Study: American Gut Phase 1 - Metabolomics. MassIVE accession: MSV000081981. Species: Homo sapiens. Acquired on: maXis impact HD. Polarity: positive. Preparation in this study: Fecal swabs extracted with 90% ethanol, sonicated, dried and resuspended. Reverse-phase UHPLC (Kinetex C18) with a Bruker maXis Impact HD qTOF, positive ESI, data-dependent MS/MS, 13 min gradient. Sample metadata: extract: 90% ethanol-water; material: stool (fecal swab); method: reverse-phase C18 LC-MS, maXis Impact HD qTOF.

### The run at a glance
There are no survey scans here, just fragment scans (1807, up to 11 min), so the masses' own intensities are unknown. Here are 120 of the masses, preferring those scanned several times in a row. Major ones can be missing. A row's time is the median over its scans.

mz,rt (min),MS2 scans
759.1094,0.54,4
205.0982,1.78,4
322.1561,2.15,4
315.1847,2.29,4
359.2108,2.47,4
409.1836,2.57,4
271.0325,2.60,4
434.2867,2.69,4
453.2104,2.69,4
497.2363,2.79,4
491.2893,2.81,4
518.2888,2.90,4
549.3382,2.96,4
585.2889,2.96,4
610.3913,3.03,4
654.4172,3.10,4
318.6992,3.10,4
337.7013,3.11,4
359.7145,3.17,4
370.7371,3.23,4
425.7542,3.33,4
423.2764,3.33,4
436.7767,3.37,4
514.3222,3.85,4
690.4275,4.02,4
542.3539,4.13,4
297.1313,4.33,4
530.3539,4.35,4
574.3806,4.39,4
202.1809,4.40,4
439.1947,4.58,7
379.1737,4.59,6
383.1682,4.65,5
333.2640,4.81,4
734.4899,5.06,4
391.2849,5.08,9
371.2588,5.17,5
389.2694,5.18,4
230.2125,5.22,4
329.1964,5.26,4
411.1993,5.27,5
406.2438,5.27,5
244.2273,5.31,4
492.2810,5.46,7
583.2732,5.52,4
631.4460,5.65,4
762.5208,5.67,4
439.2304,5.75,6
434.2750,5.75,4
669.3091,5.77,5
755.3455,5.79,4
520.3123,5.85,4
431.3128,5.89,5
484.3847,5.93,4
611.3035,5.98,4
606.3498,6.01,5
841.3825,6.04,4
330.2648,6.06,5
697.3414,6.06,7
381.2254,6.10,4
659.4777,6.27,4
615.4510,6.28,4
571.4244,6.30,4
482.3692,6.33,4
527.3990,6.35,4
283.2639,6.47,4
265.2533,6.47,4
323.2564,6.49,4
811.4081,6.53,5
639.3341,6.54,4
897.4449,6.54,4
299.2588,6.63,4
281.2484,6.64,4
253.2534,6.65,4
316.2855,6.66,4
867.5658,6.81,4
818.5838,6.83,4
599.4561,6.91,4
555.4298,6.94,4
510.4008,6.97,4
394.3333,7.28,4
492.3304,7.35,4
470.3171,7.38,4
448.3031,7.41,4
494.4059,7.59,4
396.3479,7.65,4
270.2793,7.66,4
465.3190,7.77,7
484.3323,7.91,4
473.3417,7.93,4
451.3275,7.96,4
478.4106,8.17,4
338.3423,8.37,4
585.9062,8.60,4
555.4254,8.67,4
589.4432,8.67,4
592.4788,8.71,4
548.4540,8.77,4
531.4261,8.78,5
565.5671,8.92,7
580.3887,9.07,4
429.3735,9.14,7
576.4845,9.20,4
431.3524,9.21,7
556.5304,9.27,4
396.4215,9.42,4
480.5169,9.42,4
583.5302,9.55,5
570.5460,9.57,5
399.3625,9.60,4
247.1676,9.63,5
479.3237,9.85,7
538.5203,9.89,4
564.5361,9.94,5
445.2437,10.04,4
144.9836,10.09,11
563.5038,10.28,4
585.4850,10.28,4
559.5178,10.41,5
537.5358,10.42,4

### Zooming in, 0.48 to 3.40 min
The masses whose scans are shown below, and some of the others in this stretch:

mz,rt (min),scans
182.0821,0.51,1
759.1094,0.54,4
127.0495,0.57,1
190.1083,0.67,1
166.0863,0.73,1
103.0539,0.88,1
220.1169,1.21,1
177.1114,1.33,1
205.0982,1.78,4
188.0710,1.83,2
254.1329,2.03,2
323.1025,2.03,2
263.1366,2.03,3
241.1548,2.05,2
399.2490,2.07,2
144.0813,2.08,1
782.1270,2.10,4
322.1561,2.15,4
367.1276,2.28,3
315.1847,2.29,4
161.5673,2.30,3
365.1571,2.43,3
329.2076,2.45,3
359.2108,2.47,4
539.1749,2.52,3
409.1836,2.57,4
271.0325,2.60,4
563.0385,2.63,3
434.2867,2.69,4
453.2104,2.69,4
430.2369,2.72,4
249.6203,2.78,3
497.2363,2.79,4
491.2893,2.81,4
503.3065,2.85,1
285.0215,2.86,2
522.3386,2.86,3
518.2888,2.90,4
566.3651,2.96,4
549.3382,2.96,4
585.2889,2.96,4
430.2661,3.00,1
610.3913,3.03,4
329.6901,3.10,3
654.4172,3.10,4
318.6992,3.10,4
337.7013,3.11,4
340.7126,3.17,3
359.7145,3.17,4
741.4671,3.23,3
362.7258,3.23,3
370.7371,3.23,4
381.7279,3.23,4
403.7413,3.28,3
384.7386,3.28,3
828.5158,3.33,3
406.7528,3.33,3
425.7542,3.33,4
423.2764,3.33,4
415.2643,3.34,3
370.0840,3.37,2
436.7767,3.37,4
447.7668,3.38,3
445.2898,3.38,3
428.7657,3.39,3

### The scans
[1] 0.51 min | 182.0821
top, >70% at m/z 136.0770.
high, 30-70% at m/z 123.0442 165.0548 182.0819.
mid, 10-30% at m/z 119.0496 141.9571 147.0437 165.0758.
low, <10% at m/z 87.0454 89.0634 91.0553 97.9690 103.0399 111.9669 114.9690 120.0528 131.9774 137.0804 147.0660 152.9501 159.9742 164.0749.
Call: Mass differences fit NH3 to 165.0548, CH2O2 to 136.0770. Candidate ion formulas, none certain: C9H12NO3+ 0.93. Top candidate: [M+H]+ of C9H11NO3. Assuming C9H12NO3+: peaks explained: 165.0548 C9H9O3+, 147.0437 C9H7O2+, 136.0770 C8H10NO+, 123.0442 C7H7O2+, 119.0496 C8H7O+, 103.0399 C4H7O3+, 91.0553 C7H7+, 87.0454 C4H7O2+.

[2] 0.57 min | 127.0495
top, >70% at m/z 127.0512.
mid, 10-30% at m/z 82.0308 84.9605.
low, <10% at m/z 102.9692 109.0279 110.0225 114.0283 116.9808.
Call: Best ion formula, uncertain: C5H7N2O2+. A better scan would help confirm this.

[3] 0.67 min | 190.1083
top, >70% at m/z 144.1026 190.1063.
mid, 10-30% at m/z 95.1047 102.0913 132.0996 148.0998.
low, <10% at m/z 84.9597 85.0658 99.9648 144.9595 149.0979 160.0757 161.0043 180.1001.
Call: Mass differences fit CH2O2 to 144.1026. Candidate ion formulas, none certain: C8H16NO4+ 0.82. Top candidate: [M+H]+ of C8H15NO4. Assuming C8H16NO4+: fragment formulas: 144.1026 C7H14NO2+, 102.0913 C5H12NO+, 85.0658 C5H9O+. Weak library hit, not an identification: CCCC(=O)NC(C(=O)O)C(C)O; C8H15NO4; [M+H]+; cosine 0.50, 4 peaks.

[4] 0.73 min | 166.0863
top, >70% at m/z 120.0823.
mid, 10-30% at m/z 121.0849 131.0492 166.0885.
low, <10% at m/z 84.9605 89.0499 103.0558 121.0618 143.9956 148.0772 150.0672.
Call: Likely Phenylalanine, NC(Cc1ccccc1)C(=O)O (C9H11NO2, [M+H]+). A better scan would help confirm this.
Ranked candidates for C9H11NO2 [M+H]+: Phenylalanine, NC(Cc1ccccc1)C(=O)O, p=0.79; not listed, p=0.21
Fragment ions: m/z 120.0823 C8H10N+ phenylalanine immonium; m/z 131.0492 C9H7O+ (H2O + NH3 lost); m/z 148.0772 C9H10NO+ (H2O lost); m/z 166.0885 precursor

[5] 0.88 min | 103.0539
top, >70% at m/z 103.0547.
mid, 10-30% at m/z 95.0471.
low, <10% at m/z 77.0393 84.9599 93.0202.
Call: The ion is C8H7+.

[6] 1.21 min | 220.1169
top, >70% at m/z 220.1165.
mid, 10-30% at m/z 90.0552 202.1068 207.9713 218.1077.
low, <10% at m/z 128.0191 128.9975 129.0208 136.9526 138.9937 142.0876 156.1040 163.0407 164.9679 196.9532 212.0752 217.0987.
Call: Mass differences fit H2O to 202.1068. By mass alone: 90.0552 C3H8NO2+.

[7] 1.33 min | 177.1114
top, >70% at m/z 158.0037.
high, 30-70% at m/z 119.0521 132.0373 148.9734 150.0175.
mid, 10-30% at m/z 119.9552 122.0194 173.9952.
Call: Best ion formula, uncertain: C8H17O4+. A better scan would help confirm this. Some main peaks are unassigned, so the spectrum may be mixed.

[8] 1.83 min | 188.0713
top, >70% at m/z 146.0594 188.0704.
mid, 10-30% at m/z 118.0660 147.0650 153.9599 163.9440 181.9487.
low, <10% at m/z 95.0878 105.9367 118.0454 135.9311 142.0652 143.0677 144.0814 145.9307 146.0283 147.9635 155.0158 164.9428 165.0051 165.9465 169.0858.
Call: The ion is C11H10NO2+.

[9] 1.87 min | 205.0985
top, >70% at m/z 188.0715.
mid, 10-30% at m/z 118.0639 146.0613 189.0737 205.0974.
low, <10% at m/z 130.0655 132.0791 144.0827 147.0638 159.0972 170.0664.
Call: Neutral formula C11H12N2O2 ([M+H]+); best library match Tryptophan, SMILES NC(Cc1c[nH]c2ccccc12)C(=O)O. The spectrum does not separate it from O=C(O)CNCc1c[nH]c2ccccc12. (Organoheterocyclic compounds / Indoles and derivatives).
Fragment ions: m/z 146.0613 C9H8NO+ (C2H5NO lost); m/z 188.0715 C11H10NO2+ (NH3 lost); m/z 205.0974 precursor

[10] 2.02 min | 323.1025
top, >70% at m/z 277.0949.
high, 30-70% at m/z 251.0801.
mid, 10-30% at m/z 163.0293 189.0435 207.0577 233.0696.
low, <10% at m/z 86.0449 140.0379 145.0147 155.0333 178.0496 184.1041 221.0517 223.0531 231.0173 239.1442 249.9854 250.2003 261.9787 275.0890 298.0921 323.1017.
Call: Best ion formula, uncertain: C18H15N2O4+. A better scan would help confirm this.

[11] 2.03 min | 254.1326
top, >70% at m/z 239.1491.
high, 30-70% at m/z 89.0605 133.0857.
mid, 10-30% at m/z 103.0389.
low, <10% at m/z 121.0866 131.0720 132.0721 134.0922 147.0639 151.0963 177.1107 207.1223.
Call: Not annotated.

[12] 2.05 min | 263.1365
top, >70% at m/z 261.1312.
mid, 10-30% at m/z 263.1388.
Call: Best ion formula, uncertain: C12H20N2NaO3+. Another ion of the same compound would help confirm this.

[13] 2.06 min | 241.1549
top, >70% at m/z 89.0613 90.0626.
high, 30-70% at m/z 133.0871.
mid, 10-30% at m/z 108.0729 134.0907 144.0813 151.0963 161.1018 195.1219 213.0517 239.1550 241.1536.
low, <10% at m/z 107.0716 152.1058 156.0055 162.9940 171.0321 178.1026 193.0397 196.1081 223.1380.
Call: Best ion formula, uncertain: C12H21N2O3+. A better scan would help confirm this. Some main peaks are unassigned, so the spectrum may be mixed.

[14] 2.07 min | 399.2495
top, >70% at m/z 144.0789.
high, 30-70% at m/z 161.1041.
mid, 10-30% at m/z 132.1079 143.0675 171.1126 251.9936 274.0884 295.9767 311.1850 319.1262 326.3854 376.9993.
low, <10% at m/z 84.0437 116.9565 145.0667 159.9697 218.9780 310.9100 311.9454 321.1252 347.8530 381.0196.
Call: Unknown.

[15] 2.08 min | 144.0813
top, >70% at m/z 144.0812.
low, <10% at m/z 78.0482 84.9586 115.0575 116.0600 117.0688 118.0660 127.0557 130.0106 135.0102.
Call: Best ion formula, uncertain: C10H10N+.

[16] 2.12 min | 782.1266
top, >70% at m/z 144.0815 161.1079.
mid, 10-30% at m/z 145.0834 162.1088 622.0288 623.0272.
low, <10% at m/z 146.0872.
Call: By mass alone: 161.1079 C10H13N2+, 144.0815 C10H10N+.

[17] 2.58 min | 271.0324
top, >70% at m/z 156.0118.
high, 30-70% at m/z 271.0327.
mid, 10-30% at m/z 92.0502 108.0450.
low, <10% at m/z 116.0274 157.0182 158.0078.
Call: Neutral formula C9H10N4O2S2 ([M+H]+); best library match sulfamethizole, SMILES Cc1nnc(NS(=O)(=O)c2ccc(N)cc2)s1. (Benzene and substituted derivatives).
Fragment ions: m/z 92.0502 C6H6N+; m/z 108.0450 C6H6NO+; m/z 116.0274 C3H6N3S+; m/z 156.0118 C6H6NO2S+; m/z 271.0327 precursor

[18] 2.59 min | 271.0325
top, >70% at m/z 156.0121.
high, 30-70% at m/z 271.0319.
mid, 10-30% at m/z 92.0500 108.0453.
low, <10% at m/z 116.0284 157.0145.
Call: sulfamethizole, C9H10N4O2S2, [M+H]+, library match (level 2). SMILES Cc1nnc(NS(=O)(=O)c2ccc(N)cc2)s1 Stereochemistry is not determined. Class: Benzenoids / Benzene and substituted derivatives.
Fragment ions: m/z 92.0500 C6H6N+; m/z 108.0453 C6H6NO+; m/z 116.0284 C3H6N3S+; m/z 156.0121 C6H6NO2S+; m/z 271.0319 precursor

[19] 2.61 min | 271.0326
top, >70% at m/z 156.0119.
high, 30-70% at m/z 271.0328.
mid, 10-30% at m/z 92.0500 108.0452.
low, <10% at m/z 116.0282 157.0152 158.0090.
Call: [M+H]+, C9H10N4O2S2, Nc1ccc(S(=O)(=O)Nc2nnc(C)s2)cc1, sulfamethizole [level 2]. (Benzenoids > Benzene and substituted derivatives).
Fragment ions: m/z 92.0500 C6H6N+; m/z 108.0452 C6H6NO+; m/z 116.0282 C3H6N3S+; m/z 156.0119 C6H6NO2S+; m/z 158.0090 C6H8NS2+; m/z 271.0328 precursor

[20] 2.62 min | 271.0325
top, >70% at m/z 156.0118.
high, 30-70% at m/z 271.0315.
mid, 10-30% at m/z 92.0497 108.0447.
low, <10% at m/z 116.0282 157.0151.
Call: Level 2: sulfamethizole | C9H10N4O2S2 | [M+H]+ | Cc1nnc(NS(=O)(=O)c2ccc(N)cc2)s1. (Benzenoids / Benzene and substituted derivatives).
Fragment ions: m/z 92.0497 C6H6N+; m/z 108.0447 C6H6NO+; m/z 116.0282 C3H6N3S+; m/z 156.0118 C6H6NO2S+; m/z 271.0315 precursor

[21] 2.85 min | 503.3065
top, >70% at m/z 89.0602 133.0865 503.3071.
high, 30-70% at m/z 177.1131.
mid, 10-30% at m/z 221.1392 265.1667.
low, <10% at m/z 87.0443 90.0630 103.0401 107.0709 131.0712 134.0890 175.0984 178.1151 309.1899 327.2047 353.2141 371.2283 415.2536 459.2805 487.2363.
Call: Neutral formula C22H46O12 ([M+H]+); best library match undecaethylene glycol, SMILES OCCOCCOCCOCCOCCOCCOCCOCCOCCOCCOCCO. Class: Organooxygen compounds.
Fragment ions: m/z 87.0443 C4H7O2+; m/z 89.0602 C4H9O2+; m/z 107.0709 C4H11O3+; m/z 131.0712 C6H11O3+; m/z 175.0984 C8H15O4+; m/z 177.1131 C8H17O4+; m/z 221.1392 C10H21O5+; m/z 265.1667 C12H25O6+; m/z 327.2047 C14H31O8+; m/z 459.2805 C20H43O11+ (C2H4O lost); m/z 503.3071 precursor

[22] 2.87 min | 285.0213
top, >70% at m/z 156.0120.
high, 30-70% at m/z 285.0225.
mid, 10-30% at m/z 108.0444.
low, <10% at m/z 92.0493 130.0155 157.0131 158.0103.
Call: Putatively Sulfachloropyridazine (C10H9ClN4O2S, [M+H]+): Nc1ccc(S(=O)(=O)Nc2ccc(Cl)nn2)cc1 Could also be Sulfaclozine (Nc1ccc(S(=O)(=O)Nc2cncc(Cl)n2)cc1). (Benzenoids / Benzene and substituted derivatives).
Fragment ions: m/z 92.0493 C6H6N+; m/z 108.0444 C6H6NO+; m/z 156.0120 C6H6NO2S+; m/z 285.0225 precursor

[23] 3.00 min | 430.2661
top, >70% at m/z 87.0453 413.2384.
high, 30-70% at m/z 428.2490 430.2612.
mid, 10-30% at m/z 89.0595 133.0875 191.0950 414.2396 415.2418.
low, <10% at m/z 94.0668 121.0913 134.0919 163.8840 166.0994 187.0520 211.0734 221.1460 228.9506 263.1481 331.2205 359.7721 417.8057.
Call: Likely formula C18H36O10 ([M+NH4]+, ion C18H40NO10+).
Ranked candidates for C18H36O10 [M+NH4]+: CC(=O)OCCOCCOCCOCCOCCOCCOCCOCCO (in silico), p=0.20; not listed, p=0.80
Fragment ions: m/z 87.0453 C4H7O2+; m/z 89.0595 C4H9O2+; m/z 191.0950 C11H13NO2+•; m/z 413.2384 C18H37O10+ (NH3 lost)

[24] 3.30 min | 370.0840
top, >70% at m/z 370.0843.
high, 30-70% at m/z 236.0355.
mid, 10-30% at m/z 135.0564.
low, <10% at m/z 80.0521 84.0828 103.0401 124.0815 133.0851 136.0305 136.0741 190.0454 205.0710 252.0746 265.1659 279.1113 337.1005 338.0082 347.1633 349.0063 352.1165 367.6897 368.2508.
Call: The ion is C16H15F3N3O2S+.
Fragment ions: m/z 136.0305 C6H3FN3+; m/z 252.0746 C12H9F3N3+; m/z 279.1113 C15H14F3N2+ (CHNO2S lost); m/z 370.0843 precursor

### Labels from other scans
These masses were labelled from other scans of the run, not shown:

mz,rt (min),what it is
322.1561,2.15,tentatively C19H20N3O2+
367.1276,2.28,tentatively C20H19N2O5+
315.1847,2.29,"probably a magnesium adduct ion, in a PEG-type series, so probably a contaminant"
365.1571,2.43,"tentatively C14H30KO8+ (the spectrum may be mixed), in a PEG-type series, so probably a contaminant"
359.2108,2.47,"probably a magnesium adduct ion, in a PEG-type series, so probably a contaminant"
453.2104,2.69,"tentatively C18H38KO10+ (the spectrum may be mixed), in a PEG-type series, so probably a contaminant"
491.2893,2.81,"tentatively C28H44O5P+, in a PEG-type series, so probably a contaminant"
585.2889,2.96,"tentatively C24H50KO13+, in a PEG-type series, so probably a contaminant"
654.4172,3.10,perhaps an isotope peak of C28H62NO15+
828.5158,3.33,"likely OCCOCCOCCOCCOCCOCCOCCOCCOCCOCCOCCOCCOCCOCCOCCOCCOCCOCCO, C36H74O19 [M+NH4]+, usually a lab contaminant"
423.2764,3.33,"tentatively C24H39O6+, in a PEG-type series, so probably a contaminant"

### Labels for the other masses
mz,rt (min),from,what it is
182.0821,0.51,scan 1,unknown
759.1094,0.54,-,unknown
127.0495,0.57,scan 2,tentatively C5H7N2O2+
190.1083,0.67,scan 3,unknown
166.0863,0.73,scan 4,"likely Phenylalanine, C9H11NO2 [M+H]+"
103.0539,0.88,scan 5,probably C8H7+
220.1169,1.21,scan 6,unknown
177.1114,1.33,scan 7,tentatively C8H17O4+ (the spectrum may be mixed)
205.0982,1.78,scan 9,"putatively Tryptophan or an isomer, C11H12N2O2 [M+H]+"
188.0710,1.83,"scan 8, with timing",probably [M+H-NH3]+ of the molecule that gives 205.0982 (putatively Tryptophan or an isomer)
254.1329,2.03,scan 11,unknown
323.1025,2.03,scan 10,tentatively C18H15N2O4+
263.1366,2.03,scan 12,tentatively C12H20N2NaO3+
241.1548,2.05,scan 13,tentatively C12H21N2O3+ (the spectrum may be mixed)
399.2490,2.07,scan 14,unknown
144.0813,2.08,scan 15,tentatively C10H10N+
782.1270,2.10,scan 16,unknown
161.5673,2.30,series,"probably an ethoxylated polymer, one of a series 44.026 Da apart in neutral mass"
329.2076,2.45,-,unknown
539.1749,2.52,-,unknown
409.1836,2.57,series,"probably an ethoxylated polymer, one of a series 44.026 Da apart in neutral mass"
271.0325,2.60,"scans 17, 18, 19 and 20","putatively sulfamethizole, C9H10N4O2S2 [M+H]+, often an added standard"
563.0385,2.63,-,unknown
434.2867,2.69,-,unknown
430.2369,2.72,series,"probably an ethoxylated polymer, one of a series 44.026 Da apart in neutral mass"
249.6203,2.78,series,"probably an ethoxylated polymer, one of a series 44.026 Da apart in neutral mass"
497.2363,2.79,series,"probably an ethoxylated polymer, one of a series 44.026 Da apart in neutral mass"
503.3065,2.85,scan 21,"putatively undecaethylene glycol, C22H46O12 [M+H]+, usually a lab contaminant"
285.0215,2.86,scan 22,"putatively Sulfachloropyridazine or an isomer, C10H9ClN4O2S [M+H]+, often an added standard"
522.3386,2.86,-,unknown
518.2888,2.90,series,"probably an ethoxylated polymer, one of a series 44.026 Da apart in neutral mass"
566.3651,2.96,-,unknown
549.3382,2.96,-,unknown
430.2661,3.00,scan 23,probably C18H36O10 [M+NH4]+
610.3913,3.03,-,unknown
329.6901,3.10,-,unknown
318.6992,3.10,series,"probably an ethoxylated polymer, one of a series 44.026 Da apart in neutral mass"
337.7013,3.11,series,"probably an ethoxylated polymer, one of a series 44.026 Da apart in neutral mass"
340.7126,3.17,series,"probably an ethoxylated polymer, one of a series 44.026 Da apart in neutral mass"
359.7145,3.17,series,"probably an ethoxylated polymer, one of a series 44.026 Da apart in neutral mass"
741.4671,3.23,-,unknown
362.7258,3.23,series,"probably an ethoxylated polymer, one of a series 44.026 Da apart in neutral mass"
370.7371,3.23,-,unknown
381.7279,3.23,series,"probably an ethoxylated polymer, one of a series 44.026 Da apart in neutral mass"
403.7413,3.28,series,"probably an ethoxylated polymer, one of a series 44.026 Da apart in neutral mass"
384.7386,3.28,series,"probably an ethoxylated polymer, one of a series 44.026 Da apart in neutral mass"
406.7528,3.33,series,"probably an ethoxylated polymer, one of a series 44.026 Da apart in neutral mass"
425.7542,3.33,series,"probably an ethoxylated polymer, one of a series 44.026 Da apart in neutral mass"
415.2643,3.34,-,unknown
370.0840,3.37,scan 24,C16H15F3N3O2S+
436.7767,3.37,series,"probably an ethoxylated polymer, one of a series 44.026 Da apart in neutral mass"
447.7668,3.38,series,"probably an ethoxylated polymer, one of a series 44.026 Da apart in neutral mass"
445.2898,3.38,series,"probably an ethoxylated polymer, one of a series 44.026 Da apart in neutral mass"
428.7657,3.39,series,"probably an ethoxylated polymer, one of a series 44.026 Da apart in neutral mass"

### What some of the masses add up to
- At 1.78 min, 2 masses probably come from one molecule, putatively Tryptophan or an isomer (C11H12N2O2): 205.0982 [M+H]+ and 188.0710 [M+H-NH3]+.